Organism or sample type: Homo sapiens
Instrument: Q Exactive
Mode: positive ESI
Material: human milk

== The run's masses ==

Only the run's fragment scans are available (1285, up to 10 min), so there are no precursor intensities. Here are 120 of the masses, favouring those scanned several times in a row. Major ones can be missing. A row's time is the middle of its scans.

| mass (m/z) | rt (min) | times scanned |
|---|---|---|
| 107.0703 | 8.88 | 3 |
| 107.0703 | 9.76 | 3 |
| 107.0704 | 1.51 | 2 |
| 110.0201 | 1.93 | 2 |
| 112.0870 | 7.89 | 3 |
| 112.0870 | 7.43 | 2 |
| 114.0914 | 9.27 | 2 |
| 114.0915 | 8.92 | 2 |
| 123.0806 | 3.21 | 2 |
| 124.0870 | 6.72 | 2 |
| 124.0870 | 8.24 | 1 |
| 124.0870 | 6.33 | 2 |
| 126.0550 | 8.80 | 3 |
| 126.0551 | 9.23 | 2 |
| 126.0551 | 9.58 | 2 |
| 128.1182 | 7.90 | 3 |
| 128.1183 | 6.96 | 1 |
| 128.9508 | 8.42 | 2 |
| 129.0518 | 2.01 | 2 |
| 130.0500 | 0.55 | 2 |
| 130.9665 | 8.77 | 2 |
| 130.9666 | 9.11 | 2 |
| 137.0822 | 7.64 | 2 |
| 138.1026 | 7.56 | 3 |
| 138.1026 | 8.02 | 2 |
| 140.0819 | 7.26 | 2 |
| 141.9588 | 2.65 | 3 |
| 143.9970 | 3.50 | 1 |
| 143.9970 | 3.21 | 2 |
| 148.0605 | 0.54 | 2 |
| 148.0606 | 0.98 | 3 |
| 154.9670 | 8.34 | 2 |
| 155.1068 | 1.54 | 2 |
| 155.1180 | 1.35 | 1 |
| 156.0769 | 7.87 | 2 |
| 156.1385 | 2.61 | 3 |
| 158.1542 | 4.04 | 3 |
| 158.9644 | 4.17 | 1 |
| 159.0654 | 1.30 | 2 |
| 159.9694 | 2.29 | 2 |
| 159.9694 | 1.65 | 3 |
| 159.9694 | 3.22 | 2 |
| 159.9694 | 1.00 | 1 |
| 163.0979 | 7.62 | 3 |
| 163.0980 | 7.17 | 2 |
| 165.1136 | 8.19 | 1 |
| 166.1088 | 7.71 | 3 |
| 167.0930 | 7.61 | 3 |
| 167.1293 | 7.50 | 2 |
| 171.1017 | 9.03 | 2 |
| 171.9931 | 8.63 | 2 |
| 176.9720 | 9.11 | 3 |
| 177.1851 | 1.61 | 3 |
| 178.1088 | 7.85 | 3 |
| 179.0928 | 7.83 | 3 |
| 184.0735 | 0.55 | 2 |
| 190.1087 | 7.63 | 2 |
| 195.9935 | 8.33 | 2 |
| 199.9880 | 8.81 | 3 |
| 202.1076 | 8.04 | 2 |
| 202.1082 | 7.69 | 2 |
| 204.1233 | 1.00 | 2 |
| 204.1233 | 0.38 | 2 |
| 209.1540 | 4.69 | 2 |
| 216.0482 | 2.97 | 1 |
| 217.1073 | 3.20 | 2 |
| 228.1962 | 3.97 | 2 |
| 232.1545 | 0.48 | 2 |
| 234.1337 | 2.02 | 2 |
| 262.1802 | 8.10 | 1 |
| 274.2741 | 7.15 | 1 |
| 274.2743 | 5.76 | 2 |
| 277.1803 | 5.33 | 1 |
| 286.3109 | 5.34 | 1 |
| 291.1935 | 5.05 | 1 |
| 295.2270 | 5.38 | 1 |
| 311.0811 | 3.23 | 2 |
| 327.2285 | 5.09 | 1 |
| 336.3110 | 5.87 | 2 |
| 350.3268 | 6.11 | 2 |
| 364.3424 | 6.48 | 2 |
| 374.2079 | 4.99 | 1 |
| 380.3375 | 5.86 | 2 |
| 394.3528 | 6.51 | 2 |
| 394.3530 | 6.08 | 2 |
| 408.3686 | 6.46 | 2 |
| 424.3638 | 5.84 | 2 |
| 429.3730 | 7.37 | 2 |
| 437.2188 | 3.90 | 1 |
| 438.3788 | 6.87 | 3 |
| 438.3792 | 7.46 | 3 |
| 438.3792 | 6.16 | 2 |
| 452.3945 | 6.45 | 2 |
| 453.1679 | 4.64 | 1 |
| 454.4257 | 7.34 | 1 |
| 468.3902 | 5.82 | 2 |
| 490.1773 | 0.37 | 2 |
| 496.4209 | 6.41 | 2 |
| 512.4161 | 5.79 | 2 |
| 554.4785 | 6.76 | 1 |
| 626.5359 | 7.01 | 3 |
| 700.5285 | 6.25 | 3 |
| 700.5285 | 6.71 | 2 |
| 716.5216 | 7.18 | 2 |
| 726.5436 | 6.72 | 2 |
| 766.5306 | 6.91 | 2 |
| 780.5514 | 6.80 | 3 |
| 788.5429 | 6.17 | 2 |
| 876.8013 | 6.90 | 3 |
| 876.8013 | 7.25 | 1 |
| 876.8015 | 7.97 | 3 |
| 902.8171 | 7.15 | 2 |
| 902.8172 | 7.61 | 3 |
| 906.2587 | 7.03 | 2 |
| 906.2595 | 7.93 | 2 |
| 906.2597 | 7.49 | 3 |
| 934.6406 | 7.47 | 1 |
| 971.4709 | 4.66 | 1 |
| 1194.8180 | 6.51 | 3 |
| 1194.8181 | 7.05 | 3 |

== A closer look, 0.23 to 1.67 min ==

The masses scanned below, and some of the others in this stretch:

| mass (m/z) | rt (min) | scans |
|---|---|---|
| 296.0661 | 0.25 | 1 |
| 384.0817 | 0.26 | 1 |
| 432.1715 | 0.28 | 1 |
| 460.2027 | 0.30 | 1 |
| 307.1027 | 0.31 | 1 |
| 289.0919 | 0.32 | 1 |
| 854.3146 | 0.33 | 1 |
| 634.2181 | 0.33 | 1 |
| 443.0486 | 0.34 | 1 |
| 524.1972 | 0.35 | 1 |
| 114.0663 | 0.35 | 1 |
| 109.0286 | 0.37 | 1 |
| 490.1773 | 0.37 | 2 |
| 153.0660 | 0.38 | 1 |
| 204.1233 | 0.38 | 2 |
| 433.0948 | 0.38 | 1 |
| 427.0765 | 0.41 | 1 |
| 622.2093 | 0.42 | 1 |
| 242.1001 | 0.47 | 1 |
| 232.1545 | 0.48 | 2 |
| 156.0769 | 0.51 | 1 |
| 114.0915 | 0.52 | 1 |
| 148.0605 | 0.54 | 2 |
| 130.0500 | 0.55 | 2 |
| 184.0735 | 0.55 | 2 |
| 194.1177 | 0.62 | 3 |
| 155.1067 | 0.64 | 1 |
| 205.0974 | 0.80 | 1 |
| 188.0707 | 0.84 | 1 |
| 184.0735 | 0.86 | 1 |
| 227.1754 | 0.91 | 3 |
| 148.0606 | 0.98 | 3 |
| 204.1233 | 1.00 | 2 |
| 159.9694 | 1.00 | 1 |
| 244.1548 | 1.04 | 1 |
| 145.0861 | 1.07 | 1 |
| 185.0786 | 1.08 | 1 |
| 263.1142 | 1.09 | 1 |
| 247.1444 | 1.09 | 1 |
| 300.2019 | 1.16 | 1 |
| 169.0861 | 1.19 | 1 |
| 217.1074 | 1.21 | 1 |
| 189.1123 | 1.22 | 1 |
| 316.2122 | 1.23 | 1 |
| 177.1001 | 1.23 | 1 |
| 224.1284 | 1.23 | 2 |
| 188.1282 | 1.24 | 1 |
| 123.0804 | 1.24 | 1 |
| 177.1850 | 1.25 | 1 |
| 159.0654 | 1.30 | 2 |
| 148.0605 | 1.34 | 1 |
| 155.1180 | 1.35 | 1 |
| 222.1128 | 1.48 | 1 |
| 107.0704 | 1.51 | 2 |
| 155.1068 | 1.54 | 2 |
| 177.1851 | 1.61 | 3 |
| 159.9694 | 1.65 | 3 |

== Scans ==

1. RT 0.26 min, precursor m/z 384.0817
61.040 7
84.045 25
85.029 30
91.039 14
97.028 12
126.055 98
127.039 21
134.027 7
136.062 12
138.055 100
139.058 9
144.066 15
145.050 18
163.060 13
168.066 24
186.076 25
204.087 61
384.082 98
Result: By mass alone: 168.066 C8H10NO3+, 138.055 C7H8NO2+, 126.055 C6H8NO2+, 85.029 C4H5O2+, 84.045 C4H6NO+. Often a marker: 84.045 (glutamate or glutamine fragment); isomers are possible. No confident formula. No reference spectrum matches.

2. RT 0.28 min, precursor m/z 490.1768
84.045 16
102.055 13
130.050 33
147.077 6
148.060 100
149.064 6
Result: Reads as magnesium adduct ion (MgC17H30N4O11+). Estimated probability 0.56.

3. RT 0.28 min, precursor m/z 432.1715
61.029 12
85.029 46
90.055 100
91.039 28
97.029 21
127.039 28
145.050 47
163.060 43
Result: Fragment formulas: 163.060 C6H11O5+, 145.050 C6H9O4+, 85.029 C4H5O2+. Best ion formula, uncertain: C15H30NO13+. Estimated probability 0.58.

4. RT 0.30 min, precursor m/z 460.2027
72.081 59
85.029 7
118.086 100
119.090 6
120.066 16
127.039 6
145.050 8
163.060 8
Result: Ranked ion formulas (unconfirmed): C17H34NO13+ 0.86. Assuming C17H34NO13+: assigned ions: 163.060 C6H11O5+, 145.050 C6H9O4+. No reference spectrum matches.

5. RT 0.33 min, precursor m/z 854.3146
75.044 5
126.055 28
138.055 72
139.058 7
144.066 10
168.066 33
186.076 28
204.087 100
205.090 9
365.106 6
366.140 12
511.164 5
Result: Fragment formulas: 204.087 C8H14NO5+, 186.076 C8H12NO4+, 168.066 C8H10NO3+, 138.055 C7H8NO2+. Likely formula C32H55NO25 ([M+H]+, ion C32H56NO25+). Estimated probability 0.99. Likely class: Organooxygen compounds.
Ranked candidates for C32H55NO25 [M+H]+: 5% CC(=O)NC1C(OC2C(O)C(CO)OC(OC3C(CO)OC(O)C(O)C3O)C2O)OC(CO)C(OC2OC(C)C(O)C(O)C2O)C1OC1OC(CO)C(O)C(O)C1O; 5% Glycan LNFP III, CC(=O)NC1C(OC2C(O)C(CO)OC(OC3C(CO)OC(O)C(O)C3O)C2O)OC(CO)C(OC2OC(CO)C(O)C(O)C2O)C1OC1OC(C)C(O)C(O)C1O; 4% CC(=O)NC1C(OC2C(CO)OC(OC3C(CO)OC(O)C(O)C3O)C(O)C2O)OC(CO)C(OC2OC(CO)C(O)C(O)C2O)C1OC1OC(C)C(O)C(O)C1O; 4% Lacto-N-fucopentaose-2, CC(=O)NC1C(OC2C(O)C(CO)OC(OC(C(O)CO)C(O)C(O)C=O)C2O)OC(CO)C(OC2OC(C)C(O)C(O)C2O)C1OC1OC(CO)C(O)C(O)C1O; 82% not listed

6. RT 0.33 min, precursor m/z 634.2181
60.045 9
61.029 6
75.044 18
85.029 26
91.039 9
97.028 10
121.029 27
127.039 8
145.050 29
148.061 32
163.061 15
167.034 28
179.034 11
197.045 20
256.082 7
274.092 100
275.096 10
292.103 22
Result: Fragments: 274.092 C11H16NO7+, 148.061 C5H10NO4+, 145.050 C6H9O4+. Likely formula C23H39NO19 ([M+H]+, ion C23H40NO19+). Estimated probability 0.97.

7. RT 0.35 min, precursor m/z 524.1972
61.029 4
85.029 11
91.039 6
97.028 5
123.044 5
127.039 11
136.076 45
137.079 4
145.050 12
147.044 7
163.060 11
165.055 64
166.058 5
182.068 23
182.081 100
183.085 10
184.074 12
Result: By mass alone: 163.060 C6H11O5+, 145.050 C6H9O4+, 136.076 C8H10NO+, 127.039 C6H7O3+, 85.029 C4H5O2+. Often a marker: 136.076 (tyrosine immonium); isomers are possible. Ranked ion formulas (unconfirmed): C21H34NO14+ 0.54. If right, neutral C21H30O14, [M+NH4]+. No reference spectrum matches.

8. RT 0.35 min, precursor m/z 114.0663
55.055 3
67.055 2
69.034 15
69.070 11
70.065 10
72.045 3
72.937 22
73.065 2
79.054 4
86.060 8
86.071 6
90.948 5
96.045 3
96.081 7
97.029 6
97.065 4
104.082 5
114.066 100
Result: Precursor loses CO to 86.071. Assigned ions: 86.071 C3H8N3+, 72.045 C3H6NO+. Best ion formula, uncertain: C4H8N3O+.

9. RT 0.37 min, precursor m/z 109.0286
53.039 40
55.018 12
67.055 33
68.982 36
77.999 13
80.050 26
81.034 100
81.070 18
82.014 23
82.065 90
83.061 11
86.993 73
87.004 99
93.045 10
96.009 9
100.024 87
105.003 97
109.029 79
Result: Precursor loses CO to 81.034. Assigned ions: 81.034 C5H5O+, 55.018 C3H3O+, 53.039 C4H5+. Ion formula C6H5O2+; adduct and structure open. Much of the strong signal is not assigned to this ion.

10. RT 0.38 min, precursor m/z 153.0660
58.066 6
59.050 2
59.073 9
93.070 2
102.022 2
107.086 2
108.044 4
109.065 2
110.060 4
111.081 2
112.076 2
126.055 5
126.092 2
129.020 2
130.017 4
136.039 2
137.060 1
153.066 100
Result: Precursor loses NH3 to 136.039, HCN to 126.055, HNCO to 110.060, CH3NO to 108.044. Peaks explained: 136.039 C7H6NO2+, 126.055 C6H8NO2+, 110.060 C6H8NO+, 108.044 C6H6NO+. Ion formula C7H9N2O2+; adduct and structure open.

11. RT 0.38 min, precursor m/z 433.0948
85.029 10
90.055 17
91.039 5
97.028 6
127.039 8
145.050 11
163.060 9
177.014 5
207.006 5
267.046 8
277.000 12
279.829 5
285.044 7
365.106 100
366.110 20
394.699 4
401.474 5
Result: By mass alone: 163.060 C6H11O5+, 145.050 C6H9O4+, 127.039 C6H7O3+, 90.055 C3H8NO2+, 85.029 C4H5O2+. No confident formula. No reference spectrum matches.

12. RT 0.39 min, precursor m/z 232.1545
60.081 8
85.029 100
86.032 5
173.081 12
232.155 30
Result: Peaks explained: 173.081 C8H13O4+, 85.029 C4H5O2+. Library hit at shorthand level: CAR 4:0 | C11H21NO4 | [M+H]+. (acylcarnitine)

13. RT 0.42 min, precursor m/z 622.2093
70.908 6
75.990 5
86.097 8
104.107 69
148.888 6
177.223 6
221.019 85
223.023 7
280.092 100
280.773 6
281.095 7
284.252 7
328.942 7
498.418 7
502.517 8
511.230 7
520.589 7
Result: By mass alone: 104.107 C5H14NO+, 86.097 C5H12N+. Often a marker: 104.107 (choline); isomers are possible. No confident formula. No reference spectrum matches.

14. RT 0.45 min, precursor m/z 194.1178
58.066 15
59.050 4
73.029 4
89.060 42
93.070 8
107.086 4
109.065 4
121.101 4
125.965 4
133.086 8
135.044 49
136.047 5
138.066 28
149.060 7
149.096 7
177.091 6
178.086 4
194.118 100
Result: Fragment formulas: 135.044 C8H7O2+, 58.066 C3H8N+. Ion formula C11H16NO2+; adduct and structure open. Estimated probability 0.98.
Ranked candidates: 25% (4-carboxyphenyl)methyl-trimethylazanium, C[N+](C)(C)Cc1ccc(C(=O)O)cc1 as [M]+; 19% (3-carboxyphenyl)methyl-trimethylazanium, C[N+](C)(C)Cc1cccc(C(=O)O)c1 as [M]+; 6% 1,3-Benzodioxolylbutanamine, CCC(N)Cc1ccc2c(c1)OCO2 as [M+H]+; 50% not listed

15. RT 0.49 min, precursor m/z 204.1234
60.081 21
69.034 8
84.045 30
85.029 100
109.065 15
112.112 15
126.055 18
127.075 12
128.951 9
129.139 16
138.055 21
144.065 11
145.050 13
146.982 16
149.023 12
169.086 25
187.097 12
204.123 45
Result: Peaks explained: 169.086 C9H13O3+, 138.055 C7H8NO2+, 126.055 C6H8NO2+, 85.029 C4H5O2+, 84.045 C4H6NO+, 60.081 C3H10N+. Ion formula C9H18NO4+; adduct and structure open. Estimated probability 1.00.

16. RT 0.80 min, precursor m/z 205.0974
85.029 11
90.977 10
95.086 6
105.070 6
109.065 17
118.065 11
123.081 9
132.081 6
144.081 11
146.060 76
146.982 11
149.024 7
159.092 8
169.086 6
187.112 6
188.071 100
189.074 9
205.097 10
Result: Losses: H3N (ammonia) to 188.071. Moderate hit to Tryptophan, NC(Cc1c[nH]c2ccccc12)C(=O)O; C11H12N2O2 as [M+H]+. The formula is firmer than the structure. The isomer O=C(O)CNCc1c[nH]c2ccccc12 fits about as well. Belongs to Organoheterocyclic compounds / Indoles and derivatives.

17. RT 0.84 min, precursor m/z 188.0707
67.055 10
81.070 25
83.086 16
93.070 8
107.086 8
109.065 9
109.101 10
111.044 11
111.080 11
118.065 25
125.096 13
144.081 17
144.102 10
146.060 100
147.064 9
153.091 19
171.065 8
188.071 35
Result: Appears at about the same time as scan 16, and together they fit one molecule, C11H12N2O2, as [M+H]+ there and [M+H-NH3]+ here. So this ion is probably C11H10NO2+.

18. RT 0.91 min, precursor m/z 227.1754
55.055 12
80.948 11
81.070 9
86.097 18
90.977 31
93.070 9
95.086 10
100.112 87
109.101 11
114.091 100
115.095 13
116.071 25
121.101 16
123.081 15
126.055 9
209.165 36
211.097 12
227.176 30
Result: Assigned product ions: 209.165 C12H21N2O+, 116.071 C5H10NO2+, 114.091 C6H12NO+, 100.112 C6H14N+. Best ion formula, uncertain: C12H23N2O2+. Estimated probability 0.82.

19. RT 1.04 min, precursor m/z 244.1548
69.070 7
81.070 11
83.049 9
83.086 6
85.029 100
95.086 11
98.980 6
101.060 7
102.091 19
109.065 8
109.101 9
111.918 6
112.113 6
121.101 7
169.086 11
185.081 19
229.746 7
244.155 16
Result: Peaks explained: 185.081 C9H13O4+, 85.029 C4H5O2+. Ion formula C12H22NO4+; adduct and structure open. Estimated probability 1.00. Likely class: Fatty Acyls.

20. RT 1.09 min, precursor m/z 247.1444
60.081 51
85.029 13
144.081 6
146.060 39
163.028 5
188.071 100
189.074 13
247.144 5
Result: Assigned product ions: 188.071 C11H10NO2+, 146.060 C9H8NO+, 144.081 C10H10N+, 60.081 C3H10N+. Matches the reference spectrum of Hypaphorine. Formula C14H18N2O2, ion [M+H]+, structure C[N+](C)(C)C(Cc1c[nH]c2ccccc12)C(=O)[O-]. (Organic acids and derivatives > Carboxylic acids and derivatives)

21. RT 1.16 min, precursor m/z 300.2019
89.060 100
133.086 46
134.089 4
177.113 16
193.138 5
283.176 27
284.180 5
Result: Assigned product ions: 283.176 C12H27O7+, 133.086 C6H13O3+, 89.060 C4H9O2+. Best structure, with high confidence: Hexaethylene glycol, OCCOCCOCCOCCOCCOCCO (C12H26O7, [M+NH4]+). Estimated probability 0.92. Likely class: Organooxygen compounds.
Ranked candidates for C12H26O7 [M+NH4]+: 92% Hexaethylene glycol, OCCOCCOCCOCCOCCOCCO; 8% not listed

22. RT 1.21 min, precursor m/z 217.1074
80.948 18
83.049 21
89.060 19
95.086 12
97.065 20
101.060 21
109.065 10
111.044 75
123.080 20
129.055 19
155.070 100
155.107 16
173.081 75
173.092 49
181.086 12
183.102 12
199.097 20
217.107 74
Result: Fragment formulas: 173.081 C8H13O4+, 155.070 C8H11O3+. Best ion formula, uncertain: C10H17O5+. Estimated probability 0.55.

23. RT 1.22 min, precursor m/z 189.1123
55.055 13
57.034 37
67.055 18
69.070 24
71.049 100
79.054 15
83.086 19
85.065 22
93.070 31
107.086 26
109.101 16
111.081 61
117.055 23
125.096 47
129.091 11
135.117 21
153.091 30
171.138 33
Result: Fragment formulas: 111.081 C7H11O+, 71.049 C4H7O+. Likely formula C9H16O4 ([M+H]+, ion C9H17O4+). Estimated probability 0.73.

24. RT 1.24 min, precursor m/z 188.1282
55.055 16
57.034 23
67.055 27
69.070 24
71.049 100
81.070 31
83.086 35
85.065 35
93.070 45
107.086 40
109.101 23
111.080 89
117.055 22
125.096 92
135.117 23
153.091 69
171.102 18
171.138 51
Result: Fragment formulas: 153.091 C9H13O2+, 125.096 C8H13O+, 111.080 C7H11O+, 107.086 C8H11+, 93.070 C7H9+, 71.049 C4H7O+. Likely formula C9H14O3 ([M+NH4]+, ion C9H18NO3+). Estimated probability 0.89.

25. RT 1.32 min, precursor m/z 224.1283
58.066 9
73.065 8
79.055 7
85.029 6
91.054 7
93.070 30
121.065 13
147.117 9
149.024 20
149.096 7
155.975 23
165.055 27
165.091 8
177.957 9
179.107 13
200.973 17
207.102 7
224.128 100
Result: Assigned product ions: 165.055 C9H9O3+, 121.065 C8H9O+, 93.070 C7H9+. Ion formula C12H18NO3+; adduct and structure open. Estimated probability 0.96.

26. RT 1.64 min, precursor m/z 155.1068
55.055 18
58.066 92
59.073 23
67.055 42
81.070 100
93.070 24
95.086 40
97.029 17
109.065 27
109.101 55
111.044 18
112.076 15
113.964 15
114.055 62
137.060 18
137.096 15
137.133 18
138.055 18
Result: Assigned ions: 109.101 C8H13+, 109.065 C7H9O+, 95.086 C7H11+, 93.070 C7H9+, 81.070 C6H9+, 67.055 C5H7+. Likely formula C9H14O2 ([M+H]+, ion C9H15O2+). Estimated probability 0.97.

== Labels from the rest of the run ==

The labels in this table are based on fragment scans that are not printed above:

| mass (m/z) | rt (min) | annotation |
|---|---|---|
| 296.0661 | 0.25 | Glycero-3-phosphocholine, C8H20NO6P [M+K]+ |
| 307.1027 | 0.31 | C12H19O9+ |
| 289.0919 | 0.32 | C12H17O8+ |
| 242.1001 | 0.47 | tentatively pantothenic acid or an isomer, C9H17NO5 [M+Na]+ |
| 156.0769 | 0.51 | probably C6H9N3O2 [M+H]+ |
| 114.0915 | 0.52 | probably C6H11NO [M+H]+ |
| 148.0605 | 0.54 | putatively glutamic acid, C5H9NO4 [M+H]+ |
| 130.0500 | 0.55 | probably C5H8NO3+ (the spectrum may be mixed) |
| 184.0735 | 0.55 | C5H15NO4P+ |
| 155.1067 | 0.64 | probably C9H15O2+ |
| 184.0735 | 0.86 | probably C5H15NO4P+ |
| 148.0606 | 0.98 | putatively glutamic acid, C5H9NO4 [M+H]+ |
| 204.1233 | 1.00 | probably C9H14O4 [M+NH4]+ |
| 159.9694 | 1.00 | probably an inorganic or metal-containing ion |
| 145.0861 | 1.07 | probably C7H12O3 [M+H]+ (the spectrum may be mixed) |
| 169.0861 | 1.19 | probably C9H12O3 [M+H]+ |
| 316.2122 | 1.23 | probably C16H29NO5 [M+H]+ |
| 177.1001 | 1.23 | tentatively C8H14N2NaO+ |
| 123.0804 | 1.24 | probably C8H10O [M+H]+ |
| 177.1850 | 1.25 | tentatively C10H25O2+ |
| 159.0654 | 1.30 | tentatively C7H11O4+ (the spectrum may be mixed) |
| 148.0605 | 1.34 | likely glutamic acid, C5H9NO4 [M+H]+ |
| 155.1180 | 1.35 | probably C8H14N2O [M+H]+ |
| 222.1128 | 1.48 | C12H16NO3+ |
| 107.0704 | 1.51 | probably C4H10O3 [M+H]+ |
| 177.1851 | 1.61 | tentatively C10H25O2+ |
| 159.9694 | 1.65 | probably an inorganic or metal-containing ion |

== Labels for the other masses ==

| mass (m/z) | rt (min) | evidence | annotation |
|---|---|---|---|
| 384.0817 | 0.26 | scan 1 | unknown |
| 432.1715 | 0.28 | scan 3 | tentatively C15H30NO13+ |
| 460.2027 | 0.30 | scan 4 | unknown |
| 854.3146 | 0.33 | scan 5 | probably C32H55NO25 [M+H]+ |
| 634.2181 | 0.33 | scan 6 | probably C23H39NO19 [M+H]+ |
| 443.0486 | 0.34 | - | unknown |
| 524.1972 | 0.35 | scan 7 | unknown |
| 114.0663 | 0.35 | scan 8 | tentatively C4H8N3O+ |
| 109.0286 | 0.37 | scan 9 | probably C6H5O2+ (the spectrum may be mixed) |
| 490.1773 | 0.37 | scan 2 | probably a magnesium adduct ion |
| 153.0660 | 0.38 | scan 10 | probably C7H9N2O2+ |
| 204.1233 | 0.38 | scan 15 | C9H18NO4+ |
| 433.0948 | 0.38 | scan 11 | unknown |
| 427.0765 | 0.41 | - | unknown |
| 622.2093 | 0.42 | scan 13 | unknown |
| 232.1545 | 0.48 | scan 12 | putatively CAR 4:0, C11H21NO4 [M+H]+ |
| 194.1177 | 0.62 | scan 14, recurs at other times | C11H16NO2+ (perhaps background, or a peak's tail) |
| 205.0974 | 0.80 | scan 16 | tentatively Tryptophan or an isomer, C11H12N2O2 [M+H]+ |
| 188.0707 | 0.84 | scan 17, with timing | probably [M+H-NH3]+ of the molecule that gives 205.0974 (tentatively Tryptophan or an isomer) |
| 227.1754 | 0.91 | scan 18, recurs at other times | tentatively C12H23N2O2+ (perhaps background, or a peak's tail) |
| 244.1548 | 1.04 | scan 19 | C12H22NO4+ |
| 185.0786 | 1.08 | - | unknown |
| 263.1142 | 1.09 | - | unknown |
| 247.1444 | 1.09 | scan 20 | putatively Hypaphorine, C14H18N2O2 [M+H]+ |
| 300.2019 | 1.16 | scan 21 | Hexaethylene glycol, C12H26O7 [M+NH4]+, usually a lab contaminant |
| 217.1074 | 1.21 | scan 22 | tentatively C10H17O5+ |
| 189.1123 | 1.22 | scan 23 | probably C9H16O4 [M+H]+ |
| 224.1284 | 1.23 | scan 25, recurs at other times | C12H18NO3+ (perhaps background, or a peak's tail) |
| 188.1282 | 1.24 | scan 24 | probably C9H14O3 [M+NH4]+ |
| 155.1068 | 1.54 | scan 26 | probably C9H14O2 [M+H]+ |

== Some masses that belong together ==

- At 0.80 min, 2 masses probably come from one molecule, tentatively Tryptophan or an isomer (C11H12N2O2): 205.0974 [M+H]+ and 188.0707 [M+H-NH3]+.